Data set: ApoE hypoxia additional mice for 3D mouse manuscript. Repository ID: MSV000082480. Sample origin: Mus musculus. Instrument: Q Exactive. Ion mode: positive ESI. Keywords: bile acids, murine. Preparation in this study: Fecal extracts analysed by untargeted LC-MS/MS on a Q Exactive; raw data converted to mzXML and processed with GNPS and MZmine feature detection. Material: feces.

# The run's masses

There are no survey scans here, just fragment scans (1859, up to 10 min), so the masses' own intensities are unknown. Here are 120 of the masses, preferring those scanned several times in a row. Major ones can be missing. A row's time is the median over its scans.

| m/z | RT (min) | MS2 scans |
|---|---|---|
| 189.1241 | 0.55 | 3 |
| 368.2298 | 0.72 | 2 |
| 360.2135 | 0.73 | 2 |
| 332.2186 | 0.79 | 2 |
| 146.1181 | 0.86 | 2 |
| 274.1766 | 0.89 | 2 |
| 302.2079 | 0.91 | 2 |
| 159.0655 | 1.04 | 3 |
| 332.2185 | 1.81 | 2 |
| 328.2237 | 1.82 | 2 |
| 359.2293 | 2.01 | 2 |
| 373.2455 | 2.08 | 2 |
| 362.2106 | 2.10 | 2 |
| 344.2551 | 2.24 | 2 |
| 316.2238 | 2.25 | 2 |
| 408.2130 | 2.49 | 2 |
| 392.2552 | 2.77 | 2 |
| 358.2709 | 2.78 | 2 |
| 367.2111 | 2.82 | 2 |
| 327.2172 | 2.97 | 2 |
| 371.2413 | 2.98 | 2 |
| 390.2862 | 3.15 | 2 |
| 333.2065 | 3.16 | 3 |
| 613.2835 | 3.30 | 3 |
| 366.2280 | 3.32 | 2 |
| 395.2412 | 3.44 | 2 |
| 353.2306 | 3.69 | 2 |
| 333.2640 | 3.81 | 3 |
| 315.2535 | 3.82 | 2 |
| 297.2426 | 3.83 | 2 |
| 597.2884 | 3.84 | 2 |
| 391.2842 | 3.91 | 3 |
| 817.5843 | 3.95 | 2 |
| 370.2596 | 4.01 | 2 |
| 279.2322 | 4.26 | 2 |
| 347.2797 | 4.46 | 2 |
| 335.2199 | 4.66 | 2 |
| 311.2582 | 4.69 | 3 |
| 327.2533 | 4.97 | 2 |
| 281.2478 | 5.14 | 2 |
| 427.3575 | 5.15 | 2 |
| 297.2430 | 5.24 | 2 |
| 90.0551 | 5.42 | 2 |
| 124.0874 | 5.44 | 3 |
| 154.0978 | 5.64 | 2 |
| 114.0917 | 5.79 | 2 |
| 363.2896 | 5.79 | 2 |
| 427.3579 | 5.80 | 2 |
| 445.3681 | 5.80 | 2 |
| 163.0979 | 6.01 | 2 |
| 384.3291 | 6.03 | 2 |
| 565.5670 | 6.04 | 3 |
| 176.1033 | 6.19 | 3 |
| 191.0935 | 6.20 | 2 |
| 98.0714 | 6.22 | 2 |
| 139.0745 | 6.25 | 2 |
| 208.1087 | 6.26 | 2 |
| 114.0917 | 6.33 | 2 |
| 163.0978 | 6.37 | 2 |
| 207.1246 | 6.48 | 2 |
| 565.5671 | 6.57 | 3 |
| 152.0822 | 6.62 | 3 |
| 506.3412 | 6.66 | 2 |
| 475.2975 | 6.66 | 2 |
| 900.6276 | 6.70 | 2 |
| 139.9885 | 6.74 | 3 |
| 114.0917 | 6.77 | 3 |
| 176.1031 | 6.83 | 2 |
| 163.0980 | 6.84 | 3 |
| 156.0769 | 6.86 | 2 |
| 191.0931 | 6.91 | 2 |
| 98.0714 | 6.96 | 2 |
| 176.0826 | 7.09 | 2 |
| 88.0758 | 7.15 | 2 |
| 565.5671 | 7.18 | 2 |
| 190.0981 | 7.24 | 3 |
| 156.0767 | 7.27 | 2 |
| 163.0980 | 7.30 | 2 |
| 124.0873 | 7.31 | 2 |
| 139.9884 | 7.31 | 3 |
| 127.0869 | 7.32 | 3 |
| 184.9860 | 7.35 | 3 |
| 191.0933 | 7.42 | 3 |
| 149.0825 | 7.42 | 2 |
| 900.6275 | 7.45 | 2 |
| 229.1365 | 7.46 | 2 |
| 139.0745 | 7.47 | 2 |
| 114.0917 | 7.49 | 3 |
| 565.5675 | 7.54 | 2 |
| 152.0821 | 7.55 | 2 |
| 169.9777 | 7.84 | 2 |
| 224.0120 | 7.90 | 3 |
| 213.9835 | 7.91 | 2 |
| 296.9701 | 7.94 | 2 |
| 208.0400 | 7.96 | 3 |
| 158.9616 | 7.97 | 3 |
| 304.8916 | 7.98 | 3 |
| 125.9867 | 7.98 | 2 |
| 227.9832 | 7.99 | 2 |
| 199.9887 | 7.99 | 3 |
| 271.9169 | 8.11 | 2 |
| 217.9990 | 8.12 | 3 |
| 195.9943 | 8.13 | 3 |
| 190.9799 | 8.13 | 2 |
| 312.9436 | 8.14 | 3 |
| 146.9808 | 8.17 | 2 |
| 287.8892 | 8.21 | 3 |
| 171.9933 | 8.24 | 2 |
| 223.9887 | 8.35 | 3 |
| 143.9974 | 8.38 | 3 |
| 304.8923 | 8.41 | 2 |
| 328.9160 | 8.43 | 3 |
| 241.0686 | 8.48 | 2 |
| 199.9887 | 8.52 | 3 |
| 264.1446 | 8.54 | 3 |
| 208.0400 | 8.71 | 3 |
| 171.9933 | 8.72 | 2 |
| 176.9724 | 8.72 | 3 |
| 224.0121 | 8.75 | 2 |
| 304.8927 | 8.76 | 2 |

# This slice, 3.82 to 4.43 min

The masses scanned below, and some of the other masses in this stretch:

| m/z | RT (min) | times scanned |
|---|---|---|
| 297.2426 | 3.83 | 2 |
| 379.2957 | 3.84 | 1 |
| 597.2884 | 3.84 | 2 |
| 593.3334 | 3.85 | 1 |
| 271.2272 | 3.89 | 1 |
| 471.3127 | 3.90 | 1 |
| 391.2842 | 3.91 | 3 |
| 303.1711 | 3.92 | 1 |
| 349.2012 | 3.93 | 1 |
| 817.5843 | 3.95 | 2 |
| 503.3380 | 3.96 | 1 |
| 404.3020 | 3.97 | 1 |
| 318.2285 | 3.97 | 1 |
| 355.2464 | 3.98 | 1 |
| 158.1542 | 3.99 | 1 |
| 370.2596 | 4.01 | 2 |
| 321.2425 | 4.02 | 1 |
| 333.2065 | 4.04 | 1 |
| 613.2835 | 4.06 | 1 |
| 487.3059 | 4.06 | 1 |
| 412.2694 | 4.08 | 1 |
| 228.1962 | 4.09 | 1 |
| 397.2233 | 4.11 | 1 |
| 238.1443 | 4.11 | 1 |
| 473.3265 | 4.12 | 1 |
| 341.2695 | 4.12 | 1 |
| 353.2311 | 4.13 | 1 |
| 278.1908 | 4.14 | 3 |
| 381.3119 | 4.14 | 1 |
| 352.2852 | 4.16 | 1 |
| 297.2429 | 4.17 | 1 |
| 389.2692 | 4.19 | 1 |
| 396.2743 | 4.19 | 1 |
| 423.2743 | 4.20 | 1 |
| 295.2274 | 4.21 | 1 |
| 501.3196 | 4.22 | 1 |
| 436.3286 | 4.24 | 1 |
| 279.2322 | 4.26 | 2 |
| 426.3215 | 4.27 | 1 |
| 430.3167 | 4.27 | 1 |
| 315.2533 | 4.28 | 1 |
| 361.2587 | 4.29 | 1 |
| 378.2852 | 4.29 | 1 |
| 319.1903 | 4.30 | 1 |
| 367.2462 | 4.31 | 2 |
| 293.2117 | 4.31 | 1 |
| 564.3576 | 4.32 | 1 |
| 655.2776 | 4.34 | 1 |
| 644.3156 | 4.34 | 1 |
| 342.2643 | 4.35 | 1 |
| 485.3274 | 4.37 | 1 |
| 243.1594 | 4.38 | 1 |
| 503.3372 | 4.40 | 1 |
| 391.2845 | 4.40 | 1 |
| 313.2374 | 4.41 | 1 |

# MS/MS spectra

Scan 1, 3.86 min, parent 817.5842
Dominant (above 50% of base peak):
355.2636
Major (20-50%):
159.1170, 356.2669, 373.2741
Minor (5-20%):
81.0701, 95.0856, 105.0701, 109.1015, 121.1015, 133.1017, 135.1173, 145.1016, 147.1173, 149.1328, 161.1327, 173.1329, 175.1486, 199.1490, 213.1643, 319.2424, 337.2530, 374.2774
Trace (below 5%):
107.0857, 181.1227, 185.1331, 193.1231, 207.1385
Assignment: The ion is C48H81O10+. Estimated probability 1.00.
Peak formulas, by exact mass: 81.0701: C6H9+; 95.0856: C7H11+; 105.0701: C8H9+; 107.0857: C8H11+; 109.1015: C8H13+; 121.1015: C9H13+; 133.1017: C10H13+; 135.1173: C10H15+; 145.1016: C11H13+; 147.1173: C11H15+; 149.1328: C11H17+; 159.1170: C12H15+; 161.1327: C12H17+; 173.1329: C13H17+; 175.1486: C13H19+; 181.1227: C11H17O2+; 185.1331: C14H17+; 193.1231: C12H17O2+; 199.1490: C15H19+; 207.1385: C13H19O2+; 213.1643: C16H21+; 319.2424: C24H31+; 337.2530: C24H33O+; 355.2636: C24H35O2+; 373.2741: C24H37O3+

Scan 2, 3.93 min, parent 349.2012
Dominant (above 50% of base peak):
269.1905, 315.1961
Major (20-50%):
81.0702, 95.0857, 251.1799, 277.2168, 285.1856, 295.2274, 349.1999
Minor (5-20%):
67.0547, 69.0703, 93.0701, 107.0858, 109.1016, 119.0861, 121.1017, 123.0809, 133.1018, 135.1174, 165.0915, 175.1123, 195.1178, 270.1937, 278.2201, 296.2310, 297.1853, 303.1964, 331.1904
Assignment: The ion is C20H29O5+. Estimated probability 0.98.
Peak formulas, by exact mass: 67.0547: C5H7+; 69.0703: C5H9+; 81.0702: C6H9+; 93.0701: C7H9+; 95.0857: C7H11+; 107.0858: C8H11+; 109.1016: C8H13+; 119.0861: C9H11+; 121.1017: C9H13+; 123.0809: C8H11O+; 133.1018: C10H13+; 135.1174: C10H15+; 165.0915: C10H13O2+; 175.1123: C12H15O+; 251.1799: C19H23+; 269.1905: C19H25O+ (CH4O4 lost); 277.2168: C18H29O2+ (C2O3 lost); 285.1856: C19H25O2+ (CH2O2 + H2O lost); 303.1964: C19H27O3+ (CH2O2 lost); 331.1904: C20H27O4+ (H2O lost); 349.1999: precursor

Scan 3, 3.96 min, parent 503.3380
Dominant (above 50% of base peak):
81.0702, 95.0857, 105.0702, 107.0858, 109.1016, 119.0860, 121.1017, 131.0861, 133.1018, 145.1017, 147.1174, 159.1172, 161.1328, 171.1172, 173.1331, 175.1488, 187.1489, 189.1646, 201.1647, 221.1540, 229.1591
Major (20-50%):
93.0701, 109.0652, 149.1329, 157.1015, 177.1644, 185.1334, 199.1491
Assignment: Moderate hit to ilexgeninA, CC1CCC2(C(=O)O)CCC3(C)C(=CCC4C5(C)CCC(O)C(C)(C(=O)O)C5CCC43C)C2C1(C)O; C30H46O6 as [M+H]+. The formula is firmer than the structure.
Peak formulas, by exact mass: 81.0702: C6H9+; 93.0701: C7H9+; 95.0857: C7H11+; 105.0702: C8H9+; 107.0858: C8H11+; 109.1016: C8H13+; 119.0860: C9H11+; 121.1017: C9H13+; 131.0861: C10H11+; 133.1018: C10H13+; 145.1017: C11H13+; 147.1174: C11H15+; 149.1329: C11H17+; 157.1015: C12H13+; 159.1172: C12H15+; 161.1328: C12H17+; 171.1172: C13H15+; 173.1331: C13H17+; 175.1488: C13H19+; 177.1644: C13H21+; 185.1334: C14H17+; 187.1489: C14H19+; 189.1646: C14H21+; 199.1491: C15H19+; 201.1647: C15H21+; 221.1540: C14H21O2+

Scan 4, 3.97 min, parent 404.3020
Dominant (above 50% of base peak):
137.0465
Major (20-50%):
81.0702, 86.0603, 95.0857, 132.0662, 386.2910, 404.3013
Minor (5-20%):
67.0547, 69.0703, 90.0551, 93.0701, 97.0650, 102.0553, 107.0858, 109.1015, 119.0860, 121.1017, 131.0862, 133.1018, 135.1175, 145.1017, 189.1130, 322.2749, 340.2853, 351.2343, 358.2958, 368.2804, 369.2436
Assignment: Neutral losses: H2O to 386.2910, 2 H2O to 368.2804, CH2O2 + H2O to 340.2853. By mass alone: 145.1017 C11H13+, 137.0465 C5H5N4O+, 135.1175 C10H15+, 133.1018 C10H13+, 132.0662 C5H10NO3+, 131.0862 C10H11+, 121.1017 C9H13+, 119.0860 C9H11+, 109.1015 C8H13+, 107.0858 C8H11+, 102.0553 C4H8NO2+, 97.0650 C6H9O+, 95.0857 C7H11+, 93.0701 C7H9+, 90.0551 C3H8NO2+, 86.0603 C4H8NO+, 81.0702 C6H9+, 69.0703 C5H9+, 67.0547 C5H7+. No formula scored well. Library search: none.

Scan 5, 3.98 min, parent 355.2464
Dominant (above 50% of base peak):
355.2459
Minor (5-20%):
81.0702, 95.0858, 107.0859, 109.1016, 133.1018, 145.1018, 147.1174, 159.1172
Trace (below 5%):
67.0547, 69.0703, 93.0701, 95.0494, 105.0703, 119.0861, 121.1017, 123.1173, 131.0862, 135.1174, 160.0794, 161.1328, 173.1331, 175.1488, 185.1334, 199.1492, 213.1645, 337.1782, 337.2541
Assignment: By mass alone: 173.1331 C13H17+, 161.1328 C12H17+, 159.1172 C12H15+, 147.1174 C11H15+, 145.1018 C11H13+, 135.1174 C10H15+, 133.1018 C10H13+, 131.0862 C10H11+, 123.1173 C9H15+, 121.1017 C9H13+, 119.0861 C9H11+, 109.1016 C8H13+, 107.0859 C8H11+, 105.0703 C8H9+, 95.0858 C7H11+, 95.0494 C6H7O+, 93.0701 C7H9+, 81.0702 C6H9+, 69.0703 C5H9+, 67.0547 C5H7+. No formula scored well. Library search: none.

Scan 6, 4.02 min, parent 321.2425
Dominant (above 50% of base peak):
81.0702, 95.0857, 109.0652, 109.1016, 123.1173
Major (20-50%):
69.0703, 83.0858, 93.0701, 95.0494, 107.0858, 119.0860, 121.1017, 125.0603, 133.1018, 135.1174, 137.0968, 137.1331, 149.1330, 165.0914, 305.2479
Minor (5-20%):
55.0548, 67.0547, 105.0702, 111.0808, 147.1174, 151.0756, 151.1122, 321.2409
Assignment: The ion is C20H33O3+. Estimated probability 1.00.
Peak formulas, by exact mass: 55.0548: C4H7+; 67.0547: C5H7+; 69.0703: C5H9+; 81.0702: C6H9+; 83.0858: C6H11+; 93.0701: C7H9+; 95.0494: C6H7O+; 95.0857: C7H11+; 105.0702: C8H9+; 107.0858: C8H11+; 109.0652: C7H9O+; 109.1016: C8H13+; 111.0808: C7H11O+; 119.0860: C9H11+; 121.1017: C9H13+; 123.1173: C9H15+; 125.0603: C7H9O2+; 133.1018: C10H13+; 135.1174: C10H15+; 137.0968: C9H13O+; 137.1331: C10H17+; 147.1174: C11H15+; 149.1330: C11H17+; 151.0756: C9H11O2+; 151.1122: C10H15O+; 165.0914: C10H13O2+; 321.2409: precursor

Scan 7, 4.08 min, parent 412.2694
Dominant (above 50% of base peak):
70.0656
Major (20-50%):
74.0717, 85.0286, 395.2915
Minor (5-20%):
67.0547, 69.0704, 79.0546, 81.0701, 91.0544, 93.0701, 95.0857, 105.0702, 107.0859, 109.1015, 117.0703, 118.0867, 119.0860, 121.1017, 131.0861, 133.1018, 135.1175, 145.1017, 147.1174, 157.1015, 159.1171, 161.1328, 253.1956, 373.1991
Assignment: The ion is C22H38NO6+. This scan alone may not settle the call. Estimated probability 0.97.
Peak formulas, by exact mass: 67.0547: C5H7+; 69.0704: C5H9+; 70.0656: C4H8N+; 79.0546: C6H7+; 81.0701: C6H9+; 85.0286: C4H5O2+; 91.0544: C7H7+; 93.0701: C7H9+; 95.0857: C7H11+; 105.0702: C8H9+; 107.0859: C8H11+; 109.1015: C8H13+; 117.0703: C9H9+; 118.0867: C5H12NO2+; 119.0860: C9H11+; 121.1017: C9H13+; 131.0861: C10H11+; 133.1018: C10H13+; 135.1175: C10H15+; 145.1017: C11H13+; 147.1174: C11H15+; 157.1015: C12H13+; 159.1171: C12H15+; 161.1328: C12H17+; 253.1956: C19H25+

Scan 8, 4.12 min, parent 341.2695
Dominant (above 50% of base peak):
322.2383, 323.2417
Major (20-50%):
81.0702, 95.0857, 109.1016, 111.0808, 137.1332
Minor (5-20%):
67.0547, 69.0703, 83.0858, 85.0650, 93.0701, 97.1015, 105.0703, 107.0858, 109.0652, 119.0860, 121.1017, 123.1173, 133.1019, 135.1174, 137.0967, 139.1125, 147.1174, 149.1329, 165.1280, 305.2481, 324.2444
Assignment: Ion C20H37O4+, likely [M+H]+ of C20H36O4; structure open. Estimated probability 0.82.
Peak formulas, by exact mass: 67.0547: C5H7+; 69.0703: C5H9+; 81.0702: C6H9+; 83.0858: C6H11+; 85.0650: C5H9O+; 93.0701: C7H9+; 95.0857: C7H11+; 97.1015: C7H13+; 105.0703: C8H9+; 107.0858: C8H11+; 109.0652: C7H9O+; 109.1016: C8H13+; 111.0808: C7H11O+; 119.0860: C9H11+; 121.1017: C9H13+; 123.1173: C9H15+; 133.1019: C10H13+; 135.1174: C10H15+; 137.0967: C9H13O+; 137.1332: C10H17+; 139.1125: C9H15O+; 147.1174: C11H15+; 149.1329: C11H17+; 165.1280: C11H17O+; 305.2481: C20H33O2+ (2 H2O lost)

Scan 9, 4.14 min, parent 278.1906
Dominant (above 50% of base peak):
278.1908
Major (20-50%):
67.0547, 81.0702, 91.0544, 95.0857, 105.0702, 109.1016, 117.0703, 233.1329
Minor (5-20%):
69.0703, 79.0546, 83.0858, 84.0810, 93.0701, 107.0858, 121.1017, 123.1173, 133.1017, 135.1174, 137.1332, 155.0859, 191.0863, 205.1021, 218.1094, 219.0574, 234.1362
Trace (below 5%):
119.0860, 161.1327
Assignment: The ion is C20H24N+. Estimated probability 1.00.
Peak formulas, by exact mass: 67.0547: C5H7+; 69.0703: C5H9+; 79.0546: C6H7+; 81.0702: C6H9+; 83.0858: C6H11+; 84.0810: C5H10N+; 91.0544: C7H7+; 93.0701: C7H9+; 95.0857: C7H11+; 105.0702: C8H9+; 107.0858: C8H11+; 109.1016: C8H13+; 117.0703: C9H9+; 119.0860: C9H11+; 121.1017: C9H13+; 123.1173: C9H15+; 133.1017: C10H13+; 135.1174: C10H15+; 137.1332: C10H17+; 155.0859: C12H11+; 161.1327: C12H17+; 191.0863: C15H11+ (C5H13N lost); 205.1021: C16H13+ (C4H11N lost); 218.1094: C17H14+•; 233.1329: C18H17+ (C2H7N lost); 278.1908: precursor

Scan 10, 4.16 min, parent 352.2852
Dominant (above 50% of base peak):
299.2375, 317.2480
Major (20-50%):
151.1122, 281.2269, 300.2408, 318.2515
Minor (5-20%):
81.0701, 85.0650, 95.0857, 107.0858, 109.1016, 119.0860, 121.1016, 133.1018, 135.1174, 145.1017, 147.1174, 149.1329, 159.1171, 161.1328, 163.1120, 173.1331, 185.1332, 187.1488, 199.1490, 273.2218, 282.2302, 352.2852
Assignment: Ion C21H38NO3+, likely [M+NH4]+ of C21H34O3; structure open. Estimated probability 0.93.
Ranked candidates for C21H34O3 [M+NH4]+: 5alpha-pregnan-3alpha,11beta-diol-20-one, CC(=O)C1CCC2C3CCC4CC(O)CCC4(C)C3C(O)CC12C, p=0.14; CC(=O)C1CCC2C3CC(O)C4CC(O)CCC4(C)C3CCC12C, p=0.10; 3alpha,12alpha-Dihydroxy-5beta-pregnan-20-one, CC(=O)C1CCC2C3CCC4CC(O)CCC4(C)C3CC(O)C12C, p=0.04; CC(=O)C1(O)CCC2C3CCC4CC(O)CCC4(C)C3CCC21C, p=0.04; something else, p=0.68
Peak formulas, by exact mass: 81.0701: C6H9+; 85.0650: C5H9O+; 95.0857: C7H11+; 107.0858: C8H11+; 109.1016: C8H13+; 119.0860: C9H11+; 121.1016: C9H13+; 133.1018: C10H13+; 135.1174: C10H15+; 145.1017: C11H13+; 147.1174: C11H15+; 149.1329: C11H17+; 151.1122: C10H15O+; 159.1171: C12H15+; 161.1328: C12H17+; 163.1120: C11H15O+; 173.1331: C13H17+; 185.1332: C14H17+; 187.1488: C14H19+; 273.2218: C19H29O+; 281.2269: C21H29+; 299.2375: C21H31O+ (2 H2O + NH3 lost); 317.2480: C21H33O2+ (H2O + NH3 lost); 352.2852: precursor

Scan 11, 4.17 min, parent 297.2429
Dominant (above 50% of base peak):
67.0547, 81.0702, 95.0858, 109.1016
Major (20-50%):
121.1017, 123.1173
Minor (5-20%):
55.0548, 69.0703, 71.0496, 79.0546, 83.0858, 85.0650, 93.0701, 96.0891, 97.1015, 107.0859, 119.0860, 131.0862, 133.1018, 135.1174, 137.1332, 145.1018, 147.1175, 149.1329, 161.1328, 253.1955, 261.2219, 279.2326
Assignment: A weak lead: FA 18:1;O2, C18H34O4, [M+H-H2O]+. Estimated probability 0.55.
Peak formulas, by exact mass: 55.0548: C4H7+; 67.0547: C5H7+; 69.0703: C5H9+; 71.0496: C4H7O+; 79.0546: C6H7+; 81.0702: C6H9+; 83.0858: C6H11+; 85.0650: C5H9O+; 93.0701: C7H9+; 95.0858: C7H11+; 97.1015: C7H13+; 107.0859: C8H11+; 109.1016: C8H13+; 119.0860: C9H11+; 121.1017: C9H13+; 123.1173: C9H15+; 131.0862: C10H11+; 133.1018: C10H13+; 135.1174: C10H15+; 137.1332: C10H17+; 145.1018: C11H13+; 147.1175: C11H15+; 149.1329: C11H17+; 161.1328: C12H17+; 261.2219: C18H29O+ (2 H2O lost); 279.2326: C18H31O2+ (H2O lost)

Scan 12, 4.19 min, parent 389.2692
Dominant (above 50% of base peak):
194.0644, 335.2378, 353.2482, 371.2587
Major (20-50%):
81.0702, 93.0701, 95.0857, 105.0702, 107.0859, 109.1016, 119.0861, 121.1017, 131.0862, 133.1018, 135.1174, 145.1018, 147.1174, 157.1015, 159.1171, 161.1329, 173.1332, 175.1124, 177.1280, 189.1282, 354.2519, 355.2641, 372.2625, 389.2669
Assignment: The ion is C24H37O4+. Estimated probability 1.00.
Ranked candidates for C24H36O4 [M+H]+: 3,6-Diketocholanic acid, CC(CCC(=O)O)C1CCC2C3CC(=O)C4CC(=O)CCC4(C)C3CCC12C, p=0.08; 3beta-Hydroxy-7-oxochol-5-en-24-oic Acid, CC(CCC(=O)O)C1CCC2C3C(=O)C=C4CC(O)CCC4(C)C3CCC12C, p=0.08; CC(CCC(=O)O)C1CCC2C3CCC4CC(=O)C(=O)CC4(C)C3CCC12C, p=0.07; something else, p=0.77
Peak formulas, by exact mass: 81.0702: C6H9+; 93.0701: C7H9+; 95.0857: C7H11+; 105.0702: C8H9+; 107.0859: C8H11+; 109.1016: C8H13+; 119.0861: C9H11+; 121.1017: C9H13+; 131.0862: C10H11+; 133.1018: C10H13+; 135.1174: C10H15+; 145.1018: C11H13+; 147.1174: C11H15+; 157.1015: C12H13+; 159.1171: C12H15+; 161.1329: C12H17+; 173.1332: C13H17+; 175.1124: C12H15O+; 177.1280: C12H17O+; 189.1282: C13H17O+; 335.2378: C24H31O+ (3 H2O lost); 353.2482: C24H33O2+ (2 H2O lost); 371.2587: C24H35O3+ (H2O lost); 389.2669: precursor

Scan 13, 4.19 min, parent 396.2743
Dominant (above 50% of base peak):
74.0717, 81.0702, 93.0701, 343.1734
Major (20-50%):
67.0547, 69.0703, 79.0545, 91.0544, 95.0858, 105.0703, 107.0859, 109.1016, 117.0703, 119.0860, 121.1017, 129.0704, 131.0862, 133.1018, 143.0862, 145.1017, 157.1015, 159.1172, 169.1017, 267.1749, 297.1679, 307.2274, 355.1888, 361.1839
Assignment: Ion C22H38NO5+, likely [M+NH4]+ of C22H34O5; structure open. Estimated probability 0.91.
Peak formulas, by exact mass: 67.0547: C5H7+; 69.0703: C5H9+; 79.0545: C6H7+; 81.0702: C6H9+; 91.0544: C7H7+; 93.0701: C7H9+; 95.0858: C7H11+; 105.0703: C8H9+; 107.0859: C8H11+; 109.1016: C8H13+; 117.0703: C9H9+; 119.0860: C9H11+; 121.1017: C9H13+; 129.0704: C10H9+; 131.0862: C10H11+; 133.1018: C10H13+; 143.0862: C11H11+; 145.1017: C11H13+; 157.1015: C12H13+; 159.1172: C12H15+; 169.1017: C13H13+; 267.1749: C19H23O+; 307.2274: C19H31O3+ (C3H7NO2 lost)

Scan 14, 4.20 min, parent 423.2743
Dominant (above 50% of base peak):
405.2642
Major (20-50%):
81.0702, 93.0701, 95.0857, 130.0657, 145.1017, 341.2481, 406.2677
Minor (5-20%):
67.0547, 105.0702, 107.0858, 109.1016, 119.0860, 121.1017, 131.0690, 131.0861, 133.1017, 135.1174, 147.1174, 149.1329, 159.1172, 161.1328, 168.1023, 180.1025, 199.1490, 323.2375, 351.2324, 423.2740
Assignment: Ion C24H39O6+, likely [M+H]+ of C24H38O6; structure open. Estimated probability 0.93.
Peak formulas, by exact mass: 67.0547: C5H7+; 81.0702: C6H9+; 93.0701: C7H9+; 95.0857: C7H11+; 105.0702: C8H9+; 107.0858: C8H11+; 109.1016: C8H13+; 119.0860: C9H11+; 121.1017: C9H13+; 131.0861: C10H11+; 133.1017: C10H13+; 135.1174: C10H15+; 145.1017: C11H13+; 147.1174: C11H15+; 149.1329: C11H17+; 159.1172: C12H15+; 161.1328: C12H17+; 199.1490: C15H19+; 323.2375: C23H31O+; 341.2481: C23H33O2+; 351.2324: C24H31O2+; 405.2642: C24H37O5+ (H2O lost); 423.2740: precursor

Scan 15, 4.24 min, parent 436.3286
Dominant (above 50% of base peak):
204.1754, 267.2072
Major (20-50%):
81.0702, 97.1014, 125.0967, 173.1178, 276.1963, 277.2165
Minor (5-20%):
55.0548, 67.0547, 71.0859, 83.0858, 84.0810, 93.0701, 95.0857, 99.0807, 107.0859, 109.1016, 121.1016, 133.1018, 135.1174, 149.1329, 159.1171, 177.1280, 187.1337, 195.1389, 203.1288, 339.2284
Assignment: By mass alone: 173.1178 C9H17O3+, 159.1171 C12H15+, 149.1329 C11H17+, 135.1174 C10H15+, 133.1018 C10H13+, 125.0967 C8H13O+, 121.1016 C9H13+, 109.1016 C8H13+, 107.0859 C8H11+, 99.0807 C6H11O+, 97.1014 C7H13+, 95.0857 C7H11+, 93.0701 C7H9+, 84.0810 C5H10N+, 83.0858 C6H11+, 81.0702 C6H9+, 71.0859 C5H11+, 67.0547 C5H7+, 55.0548 C4H7+. No formula scored well. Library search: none.

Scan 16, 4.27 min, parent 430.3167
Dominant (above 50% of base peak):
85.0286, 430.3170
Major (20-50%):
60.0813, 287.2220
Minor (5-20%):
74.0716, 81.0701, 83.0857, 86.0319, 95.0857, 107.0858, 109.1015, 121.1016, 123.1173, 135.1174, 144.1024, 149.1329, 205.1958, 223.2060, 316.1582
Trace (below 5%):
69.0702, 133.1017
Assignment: Fragments are those of a acylcarnitine. Mass fits CAR 16:1;O2, C23H43NO6, as [M+H]+.
Peak formulas, by exact mass: 60.0813: C3H10N+; 69.0702: C5H9+; 81.0701: C6H9+; 83.0857: C6H11+; 85.0286: C4H5O2+; 95.0857: C7H11+; 107.0858: C8H11+; 109.1015: C8H13+; 121.1016: C9H13+; 123.1173: C9H15+; 133.1017: C10H13+; 135.1174: C10H15+; 144.1024: C7H14NO2+; 149.1329: C11H17+; 205.1958: C15H25+; 223.2060: C15H27O+; 287.2220: C16H31O4+; 430.3170: precursor

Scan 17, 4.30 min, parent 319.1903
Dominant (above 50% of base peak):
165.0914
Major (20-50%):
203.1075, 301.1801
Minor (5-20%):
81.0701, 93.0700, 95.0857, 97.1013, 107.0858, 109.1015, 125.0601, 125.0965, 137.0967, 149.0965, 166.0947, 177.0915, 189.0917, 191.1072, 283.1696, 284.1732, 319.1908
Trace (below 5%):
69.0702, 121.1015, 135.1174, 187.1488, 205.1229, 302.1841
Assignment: The ion is C19H27O4+. Estimated probability 1.00.
Peak formulas, by exact mass: 69.0702: C5H9+; 81.0701: C6H9+; 93.0700: C7H9+; 95.0857: C7H11+; 97.1013: C7H13+; 107.0858: C8H11+; 109.1015: C8H13+; 121.1015: C9H13+; 125.0601: C7H9O2+; 125.0965: C8H13O+; 135.1174: C10H15+; 137.0967: C9H13O+; 149.0965: C10H13O+; 165.0914: C10H13O2+; 177.0915: C11H13O2+; 187.1488: C14H19+; 189.0917: C12H13O2+; 191.1072: C12H15O2+; 203.1075: C13H15O2+; 205.1229: C13H17O2+; 283.1696: C19H23O2+ (2 H2O lost); 301.1801: C19H25O3+ (H2O lost); 319.1908: precursor

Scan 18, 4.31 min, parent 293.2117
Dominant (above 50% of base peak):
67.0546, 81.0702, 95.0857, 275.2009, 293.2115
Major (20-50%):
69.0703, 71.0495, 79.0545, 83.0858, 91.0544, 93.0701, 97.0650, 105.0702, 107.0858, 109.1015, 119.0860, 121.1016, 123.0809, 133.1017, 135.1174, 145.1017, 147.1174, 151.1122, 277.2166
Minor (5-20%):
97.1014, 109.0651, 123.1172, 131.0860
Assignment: The ion is C18H29O3+. Estimated probability 1.00. Likely class: Fatty Acyls.
Peak formulas, by exact mass: 67.0546: C5H7+; 69.0703: C5H9+; 71.0495: C4H7O+; 79.0545: C6H7+; 81.0702: C6H9+; 83.0858: C6H11+; 91.0544: C7H7+; 93.0701: C7H9+; 95.0857: C7H11+; 97.0650: C6H9O+; 97.1014: C7H13+; 105.0702: C8H9+; 107.0858: C8H11+; 109.0651: C7H9O+; 109.1015: C8H13+; 119.0860: C9H11+; 121.1016: C9H13+; 123.0809: C8H11O+; 123.1172: C9H15+; 131.0860: C10H11+; 133.1017: C10H13+; 135.1174: C10H15+; 145.1017: C11H13+; 147.1174: C11H15+; 151.1122: C10H15O+; 275.2009: C18H27O2+ (H2O lost); 293.2115: precursor

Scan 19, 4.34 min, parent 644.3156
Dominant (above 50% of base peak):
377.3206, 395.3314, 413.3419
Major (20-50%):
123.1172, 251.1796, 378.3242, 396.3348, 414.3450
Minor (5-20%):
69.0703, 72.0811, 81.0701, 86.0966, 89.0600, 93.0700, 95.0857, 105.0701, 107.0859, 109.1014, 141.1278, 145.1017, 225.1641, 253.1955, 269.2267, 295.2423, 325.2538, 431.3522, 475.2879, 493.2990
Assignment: By mass alone: 145.1017 C11H13+, 141.1278 C9H17O+, 123.1172 C9H15+, 109.1014 C8H13+, 107.0859 C8H11+, 105.0701 C8H9+, 95.0857 C7H11+, 93.0700 C7H9+, 89.0600 C4H9O2+, 86.0966 C5H12N+, 81.0701 C6H9+, 72.0811 C4H10N+, 69.0703 C5H9+. No formula scored well. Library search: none.

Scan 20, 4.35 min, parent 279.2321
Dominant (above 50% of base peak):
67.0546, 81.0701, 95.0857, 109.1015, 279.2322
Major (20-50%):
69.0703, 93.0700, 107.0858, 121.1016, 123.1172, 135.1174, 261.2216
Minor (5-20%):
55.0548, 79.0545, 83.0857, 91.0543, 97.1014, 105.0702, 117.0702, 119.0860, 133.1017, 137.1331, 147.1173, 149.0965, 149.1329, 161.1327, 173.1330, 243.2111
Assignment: Appears at about the same time as scan 11, and the two masses fit one molecule, C18H34O4, as [M+H-H2O]+ there and [M+H-2H2O]+ here. The ion is then C18H31O2+.
Peak formulas, by exact mass: 55.0548: C4H7+; 67.0546: C5H7+; 69.0703: C5H9+; 79.0545: C6H7+; 81.0701: C6H9+; 83.0857: C6H11+; 91.0543: C7H7+; 93.0700: C7H9+; 95.0857: C7H11+; 97.1014: C7H13+; 105.0702: C8H9+; 107.0858: C8H11+; 109.1015: C8H13+; 117.0702: C9H9+; 119.0860: C9H11+; 121.1016: C9H13+; 123.1172: C9H15+; 133.1017: C10H13+; 135.1174: C10H15+; 137.1331: C10H17+; 147.1173: C11H15+; 149.0965: C10H13O+; 149.1329: C11H17+; 161.1327: C12H17+; 243.2111: C18H27+ (2 H2O lost); 261.2216: C18H29O+ (H2O lost); 279.2322: precursor

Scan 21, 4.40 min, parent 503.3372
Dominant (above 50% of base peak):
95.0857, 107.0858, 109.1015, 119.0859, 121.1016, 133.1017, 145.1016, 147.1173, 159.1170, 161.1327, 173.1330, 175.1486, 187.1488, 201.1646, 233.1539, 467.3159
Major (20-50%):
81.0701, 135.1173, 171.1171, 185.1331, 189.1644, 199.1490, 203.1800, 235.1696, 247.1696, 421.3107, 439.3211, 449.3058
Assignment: [M+H]+ of C30H46O6. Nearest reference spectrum ilexgeninA, CC1CCC2(C(=O)O)CCC3(C)C(=CCC4C5(C)CCC(O)C(C)(C(=O)O)C5CCC43C)C2C1(C)O; the fit is partial, so an isomer is as likely.
Peak formulas, by exact mass: 81.0701: C6H9+; 95.0857: C7H11+; 107.0858: C8H11+; 109.1015: C8H13+; 119.0859: C9H11+; 121.1016: C9H13+; 133.1017: C10H13+; 135.1173: C10H15+; 145.1016: C11H13+; 147.1173: C11H15+; 159.1170: C12H15+; 161.1327: C12H17+; 171.1171: C13H15+; 173.1330: C13H17+; 175.1486: C13H19+; 185.1331: C14H17+; 187.1488: C14H19+; 189.1644: C14H21+; 199.1490: C15H19+; 201.1646: C15H21+; 247.1696: C16H23O2+; 421.3107: C29H41O2+; 439.3211: C29H43O3+ (CH2O2 + H2O lost); 467.3159: C30H43O4+ (2 H2O lost)

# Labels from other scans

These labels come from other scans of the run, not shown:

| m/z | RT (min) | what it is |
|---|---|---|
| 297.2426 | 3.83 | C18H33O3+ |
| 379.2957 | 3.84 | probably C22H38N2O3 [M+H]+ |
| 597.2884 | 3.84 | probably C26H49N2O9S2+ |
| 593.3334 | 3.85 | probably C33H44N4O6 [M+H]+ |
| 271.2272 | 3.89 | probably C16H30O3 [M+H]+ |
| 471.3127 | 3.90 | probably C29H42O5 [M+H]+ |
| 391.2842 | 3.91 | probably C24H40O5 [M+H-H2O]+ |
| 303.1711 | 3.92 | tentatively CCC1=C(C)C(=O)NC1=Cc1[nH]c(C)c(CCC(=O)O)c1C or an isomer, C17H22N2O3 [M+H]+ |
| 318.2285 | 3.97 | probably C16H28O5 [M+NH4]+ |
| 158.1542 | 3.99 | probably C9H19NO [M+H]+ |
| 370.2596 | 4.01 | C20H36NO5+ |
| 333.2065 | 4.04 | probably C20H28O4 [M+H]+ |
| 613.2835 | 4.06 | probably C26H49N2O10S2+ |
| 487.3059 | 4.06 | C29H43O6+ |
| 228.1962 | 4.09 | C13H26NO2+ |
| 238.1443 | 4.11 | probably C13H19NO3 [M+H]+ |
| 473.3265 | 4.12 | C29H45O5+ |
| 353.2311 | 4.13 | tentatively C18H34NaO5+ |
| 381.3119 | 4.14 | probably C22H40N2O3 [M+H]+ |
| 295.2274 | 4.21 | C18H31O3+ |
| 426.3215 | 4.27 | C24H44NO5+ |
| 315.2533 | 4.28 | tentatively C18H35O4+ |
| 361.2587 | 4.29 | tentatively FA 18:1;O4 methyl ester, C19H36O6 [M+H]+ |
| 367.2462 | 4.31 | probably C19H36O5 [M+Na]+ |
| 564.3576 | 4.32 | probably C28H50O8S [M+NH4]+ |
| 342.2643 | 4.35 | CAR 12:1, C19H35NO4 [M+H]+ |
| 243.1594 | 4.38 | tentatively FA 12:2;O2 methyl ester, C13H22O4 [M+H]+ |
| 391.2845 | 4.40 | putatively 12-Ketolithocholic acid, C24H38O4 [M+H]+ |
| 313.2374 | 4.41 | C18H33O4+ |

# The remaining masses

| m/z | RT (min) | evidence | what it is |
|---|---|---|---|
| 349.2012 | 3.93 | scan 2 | C20H29O5+ |
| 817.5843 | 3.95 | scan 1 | C48H81O10+ |
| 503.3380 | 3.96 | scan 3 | tentatively ilexgeninA or an isomer, C30H46O6 [M+H]+ |
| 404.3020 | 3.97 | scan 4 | not assigned |
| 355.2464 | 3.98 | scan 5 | not assigned |
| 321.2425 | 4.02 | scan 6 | C20H33O3+ |
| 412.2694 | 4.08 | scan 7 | probably C22H38NO6+ |
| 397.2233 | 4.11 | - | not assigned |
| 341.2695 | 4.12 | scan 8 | probably C20H36O4 [M+H]+ |
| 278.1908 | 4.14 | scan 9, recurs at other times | C20H24N+ (perhaps background, or a peak's tail) |
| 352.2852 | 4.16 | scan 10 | probably C21H34O3 [M+NH4]+ |
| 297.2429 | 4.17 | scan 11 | tentatively FA 18:1;O2, C18H34O4 [M+H-H2O]+ |
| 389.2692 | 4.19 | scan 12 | C24H37O4+ |
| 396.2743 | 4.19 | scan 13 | probably C22H34O5 [M+NH4]+ |
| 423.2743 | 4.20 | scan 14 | probably C24H38O6 [M+H]+ |
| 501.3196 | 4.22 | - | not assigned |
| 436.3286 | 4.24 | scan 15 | not assigned |
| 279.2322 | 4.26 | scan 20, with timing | probably [M+H-2H2O]+ of the molecule that gives 297.2429 (tentatively FA 18:1;O2) |
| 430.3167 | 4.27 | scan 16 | CAR 16:1;O2, C23H43NO6 [M+H]+ |
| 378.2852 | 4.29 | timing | probably [M+NH4]+ of the molecule that gives 361.2587 (tentatively FA 18:1;O4 methyl ester) |
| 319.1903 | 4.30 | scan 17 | C19H27O4+ |
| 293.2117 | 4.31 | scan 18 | C18H29O3+ |
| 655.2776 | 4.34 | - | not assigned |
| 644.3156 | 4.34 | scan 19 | not assigned |
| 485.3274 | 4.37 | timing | probably [M+H-H2O]+ of the molecule that gives 503.3372 (tentatively ilexgeninA or an isomer) |
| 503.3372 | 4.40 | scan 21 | tentatively ilexgeninA or an isomer, C30H46O6 [M+H]+ |

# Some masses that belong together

- At 4.17 min, 2 masses probably come from one molecule, tentatively FA 18:1;O2 (C18H34O4): 297.2429 [M+H-H2O]+ and 279.2322 [M+H-2H2O]+.
- At 4.29 min, 2 masses probably come from one molecule, tentatively FA 18:1;O4 methyl ester (C19H36O6): 361.2587 [M+H]+ and 378.2852 [M+NH4]+.
- At 4.40 min, 2 masses probably come from one molecule, tentatively ilexgeninA or an isomer (C30H46O6): 503.3372 [M+H]+ and 485.3274 [M+H-H2O]+.